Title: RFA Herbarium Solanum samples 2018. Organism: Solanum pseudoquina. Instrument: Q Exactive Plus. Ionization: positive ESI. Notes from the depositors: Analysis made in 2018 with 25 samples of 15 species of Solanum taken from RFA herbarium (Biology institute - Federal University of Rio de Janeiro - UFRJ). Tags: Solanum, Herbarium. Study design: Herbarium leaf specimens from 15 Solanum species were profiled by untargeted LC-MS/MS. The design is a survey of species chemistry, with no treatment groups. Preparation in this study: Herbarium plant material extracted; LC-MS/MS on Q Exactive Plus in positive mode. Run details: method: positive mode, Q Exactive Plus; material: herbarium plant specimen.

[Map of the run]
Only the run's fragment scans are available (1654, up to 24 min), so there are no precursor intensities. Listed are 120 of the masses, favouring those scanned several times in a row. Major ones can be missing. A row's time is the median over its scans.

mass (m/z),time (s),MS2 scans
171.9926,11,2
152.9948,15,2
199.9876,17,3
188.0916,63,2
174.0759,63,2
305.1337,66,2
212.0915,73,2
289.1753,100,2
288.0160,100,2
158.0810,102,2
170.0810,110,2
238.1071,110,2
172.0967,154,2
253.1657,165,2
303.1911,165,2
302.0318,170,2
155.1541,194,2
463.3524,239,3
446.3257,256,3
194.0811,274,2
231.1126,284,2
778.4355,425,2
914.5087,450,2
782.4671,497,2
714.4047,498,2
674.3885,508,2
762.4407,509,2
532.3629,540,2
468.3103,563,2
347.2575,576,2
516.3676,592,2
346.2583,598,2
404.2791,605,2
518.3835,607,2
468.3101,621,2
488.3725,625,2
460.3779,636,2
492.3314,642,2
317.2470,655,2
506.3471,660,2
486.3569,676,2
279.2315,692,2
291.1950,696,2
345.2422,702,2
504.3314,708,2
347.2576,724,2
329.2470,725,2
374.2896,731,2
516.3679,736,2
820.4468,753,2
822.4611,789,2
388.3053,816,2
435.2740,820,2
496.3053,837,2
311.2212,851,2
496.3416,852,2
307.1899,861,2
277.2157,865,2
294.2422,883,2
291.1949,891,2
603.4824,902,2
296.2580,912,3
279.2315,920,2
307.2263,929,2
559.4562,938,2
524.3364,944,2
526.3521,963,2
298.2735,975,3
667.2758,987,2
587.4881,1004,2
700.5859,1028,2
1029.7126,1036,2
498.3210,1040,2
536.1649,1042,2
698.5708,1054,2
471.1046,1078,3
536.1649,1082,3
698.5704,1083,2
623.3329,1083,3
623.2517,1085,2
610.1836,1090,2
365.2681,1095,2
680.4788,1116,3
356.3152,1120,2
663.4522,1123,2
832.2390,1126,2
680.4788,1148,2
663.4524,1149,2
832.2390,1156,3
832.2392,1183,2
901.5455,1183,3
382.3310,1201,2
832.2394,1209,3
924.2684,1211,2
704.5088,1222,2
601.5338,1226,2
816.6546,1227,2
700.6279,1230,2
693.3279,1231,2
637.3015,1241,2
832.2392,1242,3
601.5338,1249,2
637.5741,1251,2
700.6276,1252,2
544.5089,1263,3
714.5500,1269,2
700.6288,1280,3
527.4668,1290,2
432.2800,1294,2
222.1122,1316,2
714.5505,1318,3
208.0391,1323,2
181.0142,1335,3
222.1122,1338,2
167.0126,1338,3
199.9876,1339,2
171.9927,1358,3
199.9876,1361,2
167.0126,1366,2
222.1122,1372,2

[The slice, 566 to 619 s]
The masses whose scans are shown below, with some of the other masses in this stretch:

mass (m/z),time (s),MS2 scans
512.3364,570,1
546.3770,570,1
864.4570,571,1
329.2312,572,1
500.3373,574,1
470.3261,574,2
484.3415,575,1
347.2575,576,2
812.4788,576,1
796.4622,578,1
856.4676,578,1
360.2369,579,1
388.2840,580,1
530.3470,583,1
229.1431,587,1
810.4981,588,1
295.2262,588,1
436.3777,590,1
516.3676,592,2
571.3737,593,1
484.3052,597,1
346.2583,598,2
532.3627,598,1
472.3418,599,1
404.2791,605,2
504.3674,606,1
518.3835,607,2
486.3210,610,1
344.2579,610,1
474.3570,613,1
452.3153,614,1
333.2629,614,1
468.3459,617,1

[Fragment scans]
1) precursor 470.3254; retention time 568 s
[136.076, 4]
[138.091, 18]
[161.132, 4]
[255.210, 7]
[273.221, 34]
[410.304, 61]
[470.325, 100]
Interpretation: Ion C29H44NO4+, likely [M+H]+ of C29H43NO4; structure open. Confidence 0.86.
Assigned peaks: 136.076 C8H10NO+; 138.091 C8H12NO+; 161.132 C12H17+; 255.210 C19H27+; 273.221 C19H29O+; 410.304 C27H40NO2+; 470.325 C29H44NO4+ precursor
Chance of each structure for C29H43NO4 [M+H]+: CC(=O)OC1CC2C3CCC4CC(O)CCC4(C)C3CCC2(C)C1C(C)c1ncc(C)cc1O (in silico), p=0.17; CC(=O)OC1CC2C3CC=C4CC(O)CCC4(C)C3CCC2(C)C1C(C)C1=NCC(C)C(=O)C1, p=0.05; something else, p=0.78

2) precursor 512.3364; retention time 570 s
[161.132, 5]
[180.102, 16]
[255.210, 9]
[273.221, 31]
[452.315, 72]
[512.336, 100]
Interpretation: Composition C31H46NO5+; not identified further. Confidence 0.96.
Assigned peaks: 161.132 C12H17+; 180.102 C10H14NO2+; 255.210 C19H27+; 273.221 C19H29O+; 452.315 C29H42NO3+; 512.336 C31H46NO5+ precursor

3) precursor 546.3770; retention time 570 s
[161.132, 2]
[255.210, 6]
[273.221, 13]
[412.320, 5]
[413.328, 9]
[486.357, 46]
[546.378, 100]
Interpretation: Ranked ion formulas (unconfirmed): C32H52NO6+, score 0.39. Neutral losses: C2H4O2 to 486.357.

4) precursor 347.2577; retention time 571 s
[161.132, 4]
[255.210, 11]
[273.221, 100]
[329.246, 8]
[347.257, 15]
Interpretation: Composition C22H35O3+; not identified further. Confidence 1.00.
Assigned peaks: 161.132 C12H17+; 255.210 C19H27+; 273.221 C19H29O+; 329.246 C22H33O2+; 347.257 C22H35O3+ precursor

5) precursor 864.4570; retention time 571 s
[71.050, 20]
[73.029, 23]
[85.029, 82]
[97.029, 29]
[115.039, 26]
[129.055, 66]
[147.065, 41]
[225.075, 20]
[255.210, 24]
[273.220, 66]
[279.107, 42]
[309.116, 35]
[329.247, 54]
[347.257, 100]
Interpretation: Best ion formula, uncertain: C41H70NO18+. Confidence 0.59.
Assigned peaks: 71.050 C4H7O+; 73.029 C3H5O2+; 85.029 C4H5O2+; 97.029 C5H5O2+; 115.039 C5H7O3+; 129.055 C6H9O3+; 147.065 C6H11O4+; 225.075 C11H13O5+; 255.210 C19H27+; 273.220 C19H29O+; 279.107 C11H19O8+; 329.247 C22H33O2+; 347.257 C22H35O3+

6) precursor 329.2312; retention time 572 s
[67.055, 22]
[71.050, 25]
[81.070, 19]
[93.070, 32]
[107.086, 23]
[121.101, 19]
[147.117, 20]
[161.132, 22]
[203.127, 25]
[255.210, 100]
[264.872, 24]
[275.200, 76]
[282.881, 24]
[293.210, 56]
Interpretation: Composition C18H33O5+; not identified further. Confidence 1.00.
Assigned peaks: 67.055 C5H7+; 71.050 C4H7O+; 81.070 C6H9+; 93.070 C7H9+; 107.086 C8H11+; 121.101 C9H13+; 147.117 C11H15+; 161.132 C12H17+; 203.127 C10H19O4+; 275.200 C18H27O2+; 293.210 C18H29O3+

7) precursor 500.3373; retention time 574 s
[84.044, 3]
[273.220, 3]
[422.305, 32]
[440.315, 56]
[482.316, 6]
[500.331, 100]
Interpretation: Ranked ion formulas (unconfirmed): C30H46NO5+, score 0.28.

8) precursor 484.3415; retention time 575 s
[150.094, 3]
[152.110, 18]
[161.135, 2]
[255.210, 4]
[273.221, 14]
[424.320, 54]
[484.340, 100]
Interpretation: Best ion formula, uncertain: C30H46NO4+. Confidence 0.83.
Assigned peaks: 255.210 C19H27+; 273.221 C19H29O+; 424.320 C28H42NO2+; 484.340 C30H46NO4+ precursor
Chance of each structure for C30H45NO4 [M+H]+: CC(=O)OC1CCC2(C)C(=CCC3C2CCC2(C)C(C(C)C4CC(N(C)C)=CC(=O)O4)CCC32)C1, p=0.13; CC(=O)OC1CCC2(C)C(CCC3C2CCC2(C)C3CC3OC(=O)N4CC(C)CC=C4C(C)C32)C1, p=0.04; CC(=O)OC1CCC2(C)C(CCC3C4CCC(C(C)C=CC5=NC(C)(C)CO5)C4(C)CC(=O)C32)C1, p=0.04; something else, p=0.79

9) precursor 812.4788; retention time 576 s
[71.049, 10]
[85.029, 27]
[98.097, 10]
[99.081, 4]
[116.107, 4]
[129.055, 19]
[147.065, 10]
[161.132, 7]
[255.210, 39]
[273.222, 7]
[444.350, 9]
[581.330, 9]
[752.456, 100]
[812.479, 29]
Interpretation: Best ion formula, uncertain: C42H70NO14+. Confidence 0.74.
Assigned peaks: 71.049 C4H7O+; 85.029 C4H5O2+; 98.097 C6H12N+; 99.081 C6H11O+; 116.107 C6H14NO+; 129.055 C6H9O3+; 147.065 C6H11O4+; 161.132 C12H17+; 255.210 C19H27+; 273.222 C19H29O+; 581.330 C31H49O10+; 752.456 C40H66NO12+; 812.479 C42H70NO14+ precursor

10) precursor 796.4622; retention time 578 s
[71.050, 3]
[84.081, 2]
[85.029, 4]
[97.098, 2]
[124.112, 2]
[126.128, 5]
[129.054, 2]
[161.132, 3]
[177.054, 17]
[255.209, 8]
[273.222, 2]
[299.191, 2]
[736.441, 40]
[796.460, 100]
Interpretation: Neutral losses: C2H4O2 to 736.441. Fragments with one fitting formula: 161.132 C12H17+, 129.054 C6H9O3+, 126.128 C8H16N+, 124.112 C8H14N+, 85.029 C4H5O2+.

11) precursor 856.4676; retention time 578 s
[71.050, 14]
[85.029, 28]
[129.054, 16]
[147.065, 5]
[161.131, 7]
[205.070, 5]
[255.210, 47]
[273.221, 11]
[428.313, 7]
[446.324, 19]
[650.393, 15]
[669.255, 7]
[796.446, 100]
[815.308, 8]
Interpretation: Neutral losses: C2H4O2 to 796.446. Fragments with one fitting formula: 147.065 C6H11O4+, 129.054 C6H9O3+, 85.029 C4H5O2+.

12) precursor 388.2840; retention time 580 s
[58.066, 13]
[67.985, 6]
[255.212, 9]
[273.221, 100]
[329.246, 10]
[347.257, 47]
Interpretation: Composition C24H38NO3+; not identified further. Confidence 0.98.
Assigned peaks: 58.066 C3H8N+; 273.221 C19H29O+; 329.246 C22H33O2+; 347.257 C22H35O3+

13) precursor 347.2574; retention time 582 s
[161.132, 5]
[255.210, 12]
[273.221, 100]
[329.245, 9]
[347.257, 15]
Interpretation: Composition C22H35O3+; not identified further. Confidence 1.00.
Assigned peaks: 161.132 C12H17+; 255.210 C19H27+; 273.221 C19H29O+; 347.257 C22H35O3+ precursor

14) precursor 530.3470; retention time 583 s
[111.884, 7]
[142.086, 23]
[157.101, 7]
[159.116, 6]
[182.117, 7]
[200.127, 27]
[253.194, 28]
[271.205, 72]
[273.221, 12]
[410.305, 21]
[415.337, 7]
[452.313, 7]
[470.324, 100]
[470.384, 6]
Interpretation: Fragments with one fitting formula: 159.116 C12H15+, 157.101 C12H13+, 142.086 C7H12NO2+.

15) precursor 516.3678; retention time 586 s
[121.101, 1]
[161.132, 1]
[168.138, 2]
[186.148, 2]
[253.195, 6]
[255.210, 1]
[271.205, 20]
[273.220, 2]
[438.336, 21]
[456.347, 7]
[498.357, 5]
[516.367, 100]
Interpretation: Composition C31H50NO5+; not identified further. Confidence 1.00. Class: Steroids and steroid derivatives.
Assigned peaks: 121.101 C9H13+; 161.132 C12H17+; 168.138 C10H18NO+; 186.148 C10H20NO2+; 253.195 C19H25+; 255.210 C19H27+; 271.205 C19H27O+; 273.220 C19H29O+; 438.336 C29H44NO2+; 456.347 C29H46NO3+; 498.357 C31H48NO4+; 516.367 C31H50NO5+ precursor

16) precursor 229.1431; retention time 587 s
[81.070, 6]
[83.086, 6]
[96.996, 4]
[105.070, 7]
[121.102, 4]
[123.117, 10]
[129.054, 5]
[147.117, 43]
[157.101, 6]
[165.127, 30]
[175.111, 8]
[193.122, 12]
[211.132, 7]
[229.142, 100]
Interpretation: A weak lead: FA 12:2;O2, C12H20O4, [M+H]+. Confidence 0.64.
Assigned peaks: 81.070 C6H9+; 83.086 C6H11+; 105.070 C8H9+; 121.102 C9H13+; 123.117 C9H15+; 129.054 C6H9O3+; 147.117 C11H15+; 157.101 C12H13+; 165.127 C11H17O+; 175.111 C12H15O+; 193.122 C12H17O2+; 211.132 C12H19O3+; 229.142 C12H21O4+ precursor

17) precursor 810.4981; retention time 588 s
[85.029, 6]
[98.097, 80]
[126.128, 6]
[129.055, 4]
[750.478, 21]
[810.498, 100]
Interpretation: Neutral losses: C2H4O2 to 750.478. Fragments with one fitting formula: 126.128 C8H16N+, 98.097 C6H12N+, 85.029 C4H5O2+.

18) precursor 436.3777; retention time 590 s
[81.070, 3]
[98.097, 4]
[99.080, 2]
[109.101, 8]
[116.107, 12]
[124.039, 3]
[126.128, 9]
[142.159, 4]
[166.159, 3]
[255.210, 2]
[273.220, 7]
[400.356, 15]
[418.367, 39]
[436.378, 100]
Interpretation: [M+H]+ of C27H49NO3; best candidate, uncertain: CC(CN)CCC(O)C(C)C1C(O)CC2C3CCC4CC(O)CCC4(C)C3CCC21C. Confidence 0.65.
Assigned peaks: 81.070 C6H9+; 98.097 C6H12N+; 99.080 C6H11O+; 109.101 C8H13+; 116.107 C6H14NO+; 124.039 C6H6NO2+; 126.128 C8H16N+; 142.159 C9H20N+; 166.159 C11H20N+; 400.356 C27H46NO+; 418.367 C27H48NO2+; 436.378 C27H50NO3+ precursor
Chance of each structure for C27H49NO3 [M+H]+: CC(CN)CCC(O)C(C)C1C(O)CC2C3CCC4CC(O)CCC4(C)C3CCC21C, p=0.65; CC(O)(CCCCCCN)C1CCC2C3CC(O)C4CC(O)CCC4(C)C3CCC21C, p=0.04; something else, p=0.31

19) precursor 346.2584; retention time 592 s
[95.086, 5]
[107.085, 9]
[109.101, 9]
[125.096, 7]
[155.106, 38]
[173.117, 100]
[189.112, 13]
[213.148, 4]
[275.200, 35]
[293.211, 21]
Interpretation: Ion C18H36NO5+, likely [M+NH4]+ of C18H32O5; structure open. Confidence 0.96. Class: Fatty Acyls.
Assigned peaks: 95.086 C7H11+; 107.085 C8H11+; 109.101 C8H13+; 125.096 C8H13O+; 155.106 C9H15O2+; 173.117 C9H17O3+; 189.112 C9H17O4+; 213.148 C12H21O3+; 275.200 C18H27O2+; 293.211 C18H29O3+

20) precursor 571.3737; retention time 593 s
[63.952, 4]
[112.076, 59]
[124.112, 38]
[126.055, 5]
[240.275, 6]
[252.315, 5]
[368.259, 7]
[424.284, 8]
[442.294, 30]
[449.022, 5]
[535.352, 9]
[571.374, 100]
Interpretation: Ranked ion formulas (unconfirmed): C33H51N2O6+, score 0.71. Assuming C33H51N2O6+: peaks explained: 535.352 C33H47N2O4+, 442.294 C27H40NO4+, 424.284 C27H38NO3+, 368.259 C24H34NO2+, 126.055 C6H8NO2+, 124.112 C8H14N+, 112.076 C6H10NO+. Neutral losses: 2 H2O to 535.352.

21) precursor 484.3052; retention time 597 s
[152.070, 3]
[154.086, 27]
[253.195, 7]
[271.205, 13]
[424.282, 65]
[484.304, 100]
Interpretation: Best ion formula, uncertain: C29H42NO5+.

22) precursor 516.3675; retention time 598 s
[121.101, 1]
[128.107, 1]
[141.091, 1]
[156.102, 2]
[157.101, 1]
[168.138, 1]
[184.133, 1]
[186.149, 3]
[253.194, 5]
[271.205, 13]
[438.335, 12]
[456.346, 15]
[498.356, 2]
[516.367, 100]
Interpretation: Composition C31H50NO5+; not identified further. Confidence 1.00. Class: Steroids and steroid derivatives.
Assigned peaks: 121.101 C9H13+; 128.107 C7H14NO+; 141.091 C8H13O2+; 156.102 C8H14NO2+; 157.101 C12H13+; 168.138 C10H18NO+; 184.133 C10H18NO2+; 186.149 C10H20NO2+; 253.194 C19H25+; 271.205 C19H27O+; 438.335 C29H44NO2+; 456.346 C29H46NO3+; 498.356 C31H48NO4+; 516.367 C31H50NO5+ precursor

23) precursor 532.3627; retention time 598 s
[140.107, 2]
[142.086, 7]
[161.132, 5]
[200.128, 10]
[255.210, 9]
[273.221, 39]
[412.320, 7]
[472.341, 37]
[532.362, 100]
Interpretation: Composition C31H50NO6+; not identified further. Confidence 0.97.
Assigned peaks: 140.107 C8H14NO+; 142.086 C7H12NO2+; 161.132 C12H17+; 200.128 C10H18NO3+; 255.210 C19H27+; 273.221 C19H29O+; 412.320 C27H42NO2+; 472.341 C29H46NO4+; 532.362 C31H50NO6+ precursor

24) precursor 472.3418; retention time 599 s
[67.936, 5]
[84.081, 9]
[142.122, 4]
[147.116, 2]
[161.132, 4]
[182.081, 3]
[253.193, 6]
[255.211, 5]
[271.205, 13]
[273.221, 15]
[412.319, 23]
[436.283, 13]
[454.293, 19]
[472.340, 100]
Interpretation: Composition C29H46NO4+; not identified further.

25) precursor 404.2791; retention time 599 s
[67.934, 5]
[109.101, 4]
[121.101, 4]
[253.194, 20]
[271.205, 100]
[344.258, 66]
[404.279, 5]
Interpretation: Composition C24H38NO4+; not identified further. Confidence 1.00.
Assigned peaks: 109.101 C8H13+; 121.101 C9H13+; 253.194 C19H25+; 271.205 C19H27O+; 344.258 C22H34NO2+; 404.279 C24H38NO4+ precursor

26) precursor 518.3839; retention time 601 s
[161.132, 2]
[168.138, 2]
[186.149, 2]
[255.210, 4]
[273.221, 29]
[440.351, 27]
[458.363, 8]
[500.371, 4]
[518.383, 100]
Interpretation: Composition C31H52NO5+; not identified further. Confidence 1.00. Class: Steroids and steroid derivatives.
Assigned peaks: 161.132 C12H17+; 168.138 C10H18NO+; 186.149 C10H20NO2+; 255.210 C19H27+; 273.221 C19H29O+; 440.351 C29H46NO2+; 458.363 C29H48NO3+; 518.383 C31H52NO5+ precursor

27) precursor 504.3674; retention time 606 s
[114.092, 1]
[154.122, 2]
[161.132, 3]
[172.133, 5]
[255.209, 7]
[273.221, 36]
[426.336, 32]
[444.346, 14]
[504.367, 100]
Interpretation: Ion C30H50NO5+, likely [M+H]+ of C30H49NO5; structure open. Confidence 0.90.
Assigned peaks: 114.092 C6H12NO+; 154.122 C9H16NO+; 161.132 C12H17+; 172.133 C9H18NO2+; 273.221 C19H29O+; 426.336 C28H44NO2+; 444.346 C28H46NO3+; 504.367 C30H50NO5+ precursor

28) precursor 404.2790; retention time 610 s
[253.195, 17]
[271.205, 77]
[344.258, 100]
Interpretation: Composition C24H38NO4+; not identified further. Confidence 1.00.
Assigned peaks: 253.195 C19H25+; 271.205 C19H27O+; 344.258 C22H34NO2+

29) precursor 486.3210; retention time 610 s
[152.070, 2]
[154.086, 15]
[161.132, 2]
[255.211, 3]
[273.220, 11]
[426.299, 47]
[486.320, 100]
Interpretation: Composition C29H44NO5+; not identified further. Confidence 1.00.
Assigned peaks: 152.070 C8H10NO2+; 154.086 C8H12NO2+; 161.132 C12H17+; 255.211 C19H27+; 273.220 C19H29O+; 426.299 C27H40NO3+; 486.320 C29H44NO5+ precursor

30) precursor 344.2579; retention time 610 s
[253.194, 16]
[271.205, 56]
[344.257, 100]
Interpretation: Composition C22H34NO2+; not identified further. Confidence 0.98. Class: Steroids and steroid derivatives.
Assigned peaks: 253.194 C19H25+; 271.205 C19H27O+; 344.257 C22H34NO2+ precursor

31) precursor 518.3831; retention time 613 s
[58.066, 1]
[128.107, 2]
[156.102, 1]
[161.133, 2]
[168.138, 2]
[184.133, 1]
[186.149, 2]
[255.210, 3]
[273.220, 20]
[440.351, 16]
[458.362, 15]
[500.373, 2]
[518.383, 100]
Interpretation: Composition C31H52NO5+; not identified further. Confidence 1.00.
Assigned peaks: 58.066 C3H8N+; 128.107 C7H14NO+; 156.102 C8H14NO2+; 161.133 C12H17+; 168.138 C10H18NO+; 184.133 C10H18NO2+; 186.149 C10H20NO2+; 255.210 C19H27+; 273.220 C19H29O+; 440.351 C29H46NO2+; 458.362 C29H48NO3+; 500.373 C31H50NO4+; 518.383 C31H52NO5+ precursor

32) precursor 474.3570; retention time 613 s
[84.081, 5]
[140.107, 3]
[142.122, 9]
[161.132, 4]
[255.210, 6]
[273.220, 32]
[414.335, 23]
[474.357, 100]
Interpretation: Precursor ion composition C29H48NO4+; no structure assigned.
Assigned peaks: 84.081 C5H10N+; 140.107 C8H14NO+; 142.122 C8H16NO+; 161.132 C12H17+; 255.210 C19H27+; 273.220 C19H29O+; 414.335 C27H44NO2+; 474.357 C29H48NO4+ precursor

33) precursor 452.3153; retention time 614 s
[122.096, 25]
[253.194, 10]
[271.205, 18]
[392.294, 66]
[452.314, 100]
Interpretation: Ion C29H42NO3+, likely [M+H]+ of C29H41NO3; structure open. Confidence 0.92. Class: Steroids and steroid derivatives.
Assigned peaks: 122.096 C8H12N+; 253.194 C19H25+; 271.205 C19H27O+; 392.294 C27H38NO+; 452.314 C29H42NO3+ precursor
Chance of each structure for C29H41NO3 [M+H]+: CC(=O)OC1CCC2(C)C(CCC3C4CCC(O)(C(C)c5ccc(C)cn5)C(C)=C4CC32)C1, p=0.09; CC(=O)OC1CCC2(C)C(C1)C(=O)CC1C2CCC2(C)C(C(C)c3ccc(C)cn3)CCC12 (in silico), p=0.09; CC(=O)OC1CC2C3CC=C4CC(O)CCC4(C)C3CCC2(C)C1C(C)c1ccc(C)cn1 (in silico), p=0.05; CC(=O)OC1CCC2(C)C(CCC3C2CCC2(C)C3CCC(=O)N2CCc2ccccc2)C1 (in silico), p=0.05; something else, p=0.72

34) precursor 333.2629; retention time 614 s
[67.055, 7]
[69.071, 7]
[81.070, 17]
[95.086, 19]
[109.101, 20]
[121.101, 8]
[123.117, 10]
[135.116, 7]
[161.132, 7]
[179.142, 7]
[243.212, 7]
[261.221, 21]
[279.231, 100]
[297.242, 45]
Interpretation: Ion C18H37O5+, likely [M+H]+ of C18H36O5; structure open. Confidence 0.94.
Assigned peaks: 67.055 C5H7+; 69.071 C5H9+; 81.070 C6H9+; 95.086 C7H11+; 109.101 C8H13+; 121.101 C9H13+; 123.117 C9H15+; 135.116 C10H15+; 161.132 C12H17+; 179.142 C12H19O+; 261.221 C18H29O+; 279.231 C18H31O2+; 297.242 C18H33O3+

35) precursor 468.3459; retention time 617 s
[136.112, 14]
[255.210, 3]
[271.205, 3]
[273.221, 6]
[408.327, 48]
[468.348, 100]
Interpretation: Best ion formula, uncertain: C30H46NO3+.

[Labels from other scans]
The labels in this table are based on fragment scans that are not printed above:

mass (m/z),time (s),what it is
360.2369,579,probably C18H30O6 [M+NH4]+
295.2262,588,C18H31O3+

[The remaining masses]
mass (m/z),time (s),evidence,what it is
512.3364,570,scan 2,C31H46NO5+
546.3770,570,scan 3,no label
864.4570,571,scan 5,tentatively C41H70NO18+
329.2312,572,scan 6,C18H33O5+
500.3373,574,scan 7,no label
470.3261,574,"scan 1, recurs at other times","probably C29H43NO4 [M+H]+ (perhaps background, or a peak's tail)"
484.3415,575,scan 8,tentatively C30H46NO4+
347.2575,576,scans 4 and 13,C22H35O3+
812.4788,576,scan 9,tentatively C42H70NO14+
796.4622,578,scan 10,no label
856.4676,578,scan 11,no label
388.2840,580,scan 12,C24H38NO3+
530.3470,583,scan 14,no label
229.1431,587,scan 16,"tentatively FA 12:2;O2, C12H20O4 [M+H]+"
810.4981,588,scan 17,no label
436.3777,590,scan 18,"tentatively CC(CN)CCC(O)C(C)C1C(O)CC2C3CCC4CC(O)CCC4(C)C3CCC21C, C27H49NO3 [M+H]+"
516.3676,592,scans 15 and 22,C31H50NO5+
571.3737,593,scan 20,no label
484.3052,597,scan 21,tentatively C29H42NO5+
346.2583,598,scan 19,probably C18H32O5 [M+NH4]+
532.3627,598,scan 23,C31H50NO6+
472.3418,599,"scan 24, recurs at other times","probably C29H46NO4+ (perhaps background, or a peak's tail)"
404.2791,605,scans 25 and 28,C24H38NO4+
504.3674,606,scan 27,probably C30H49NO5 [M+H]+
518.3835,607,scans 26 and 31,C31H52NO5+
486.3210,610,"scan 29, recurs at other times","C29H44NO5+ (perhaps background, or a peak's tail)"
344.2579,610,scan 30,C22H34NO2+
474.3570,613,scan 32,C29H48NO4+
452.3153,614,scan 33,probably C29H41NO3 [M+H]+
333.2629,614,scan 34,probably C18H36O5 [M+H]+
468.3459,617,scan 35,tentatively C30H46NO3+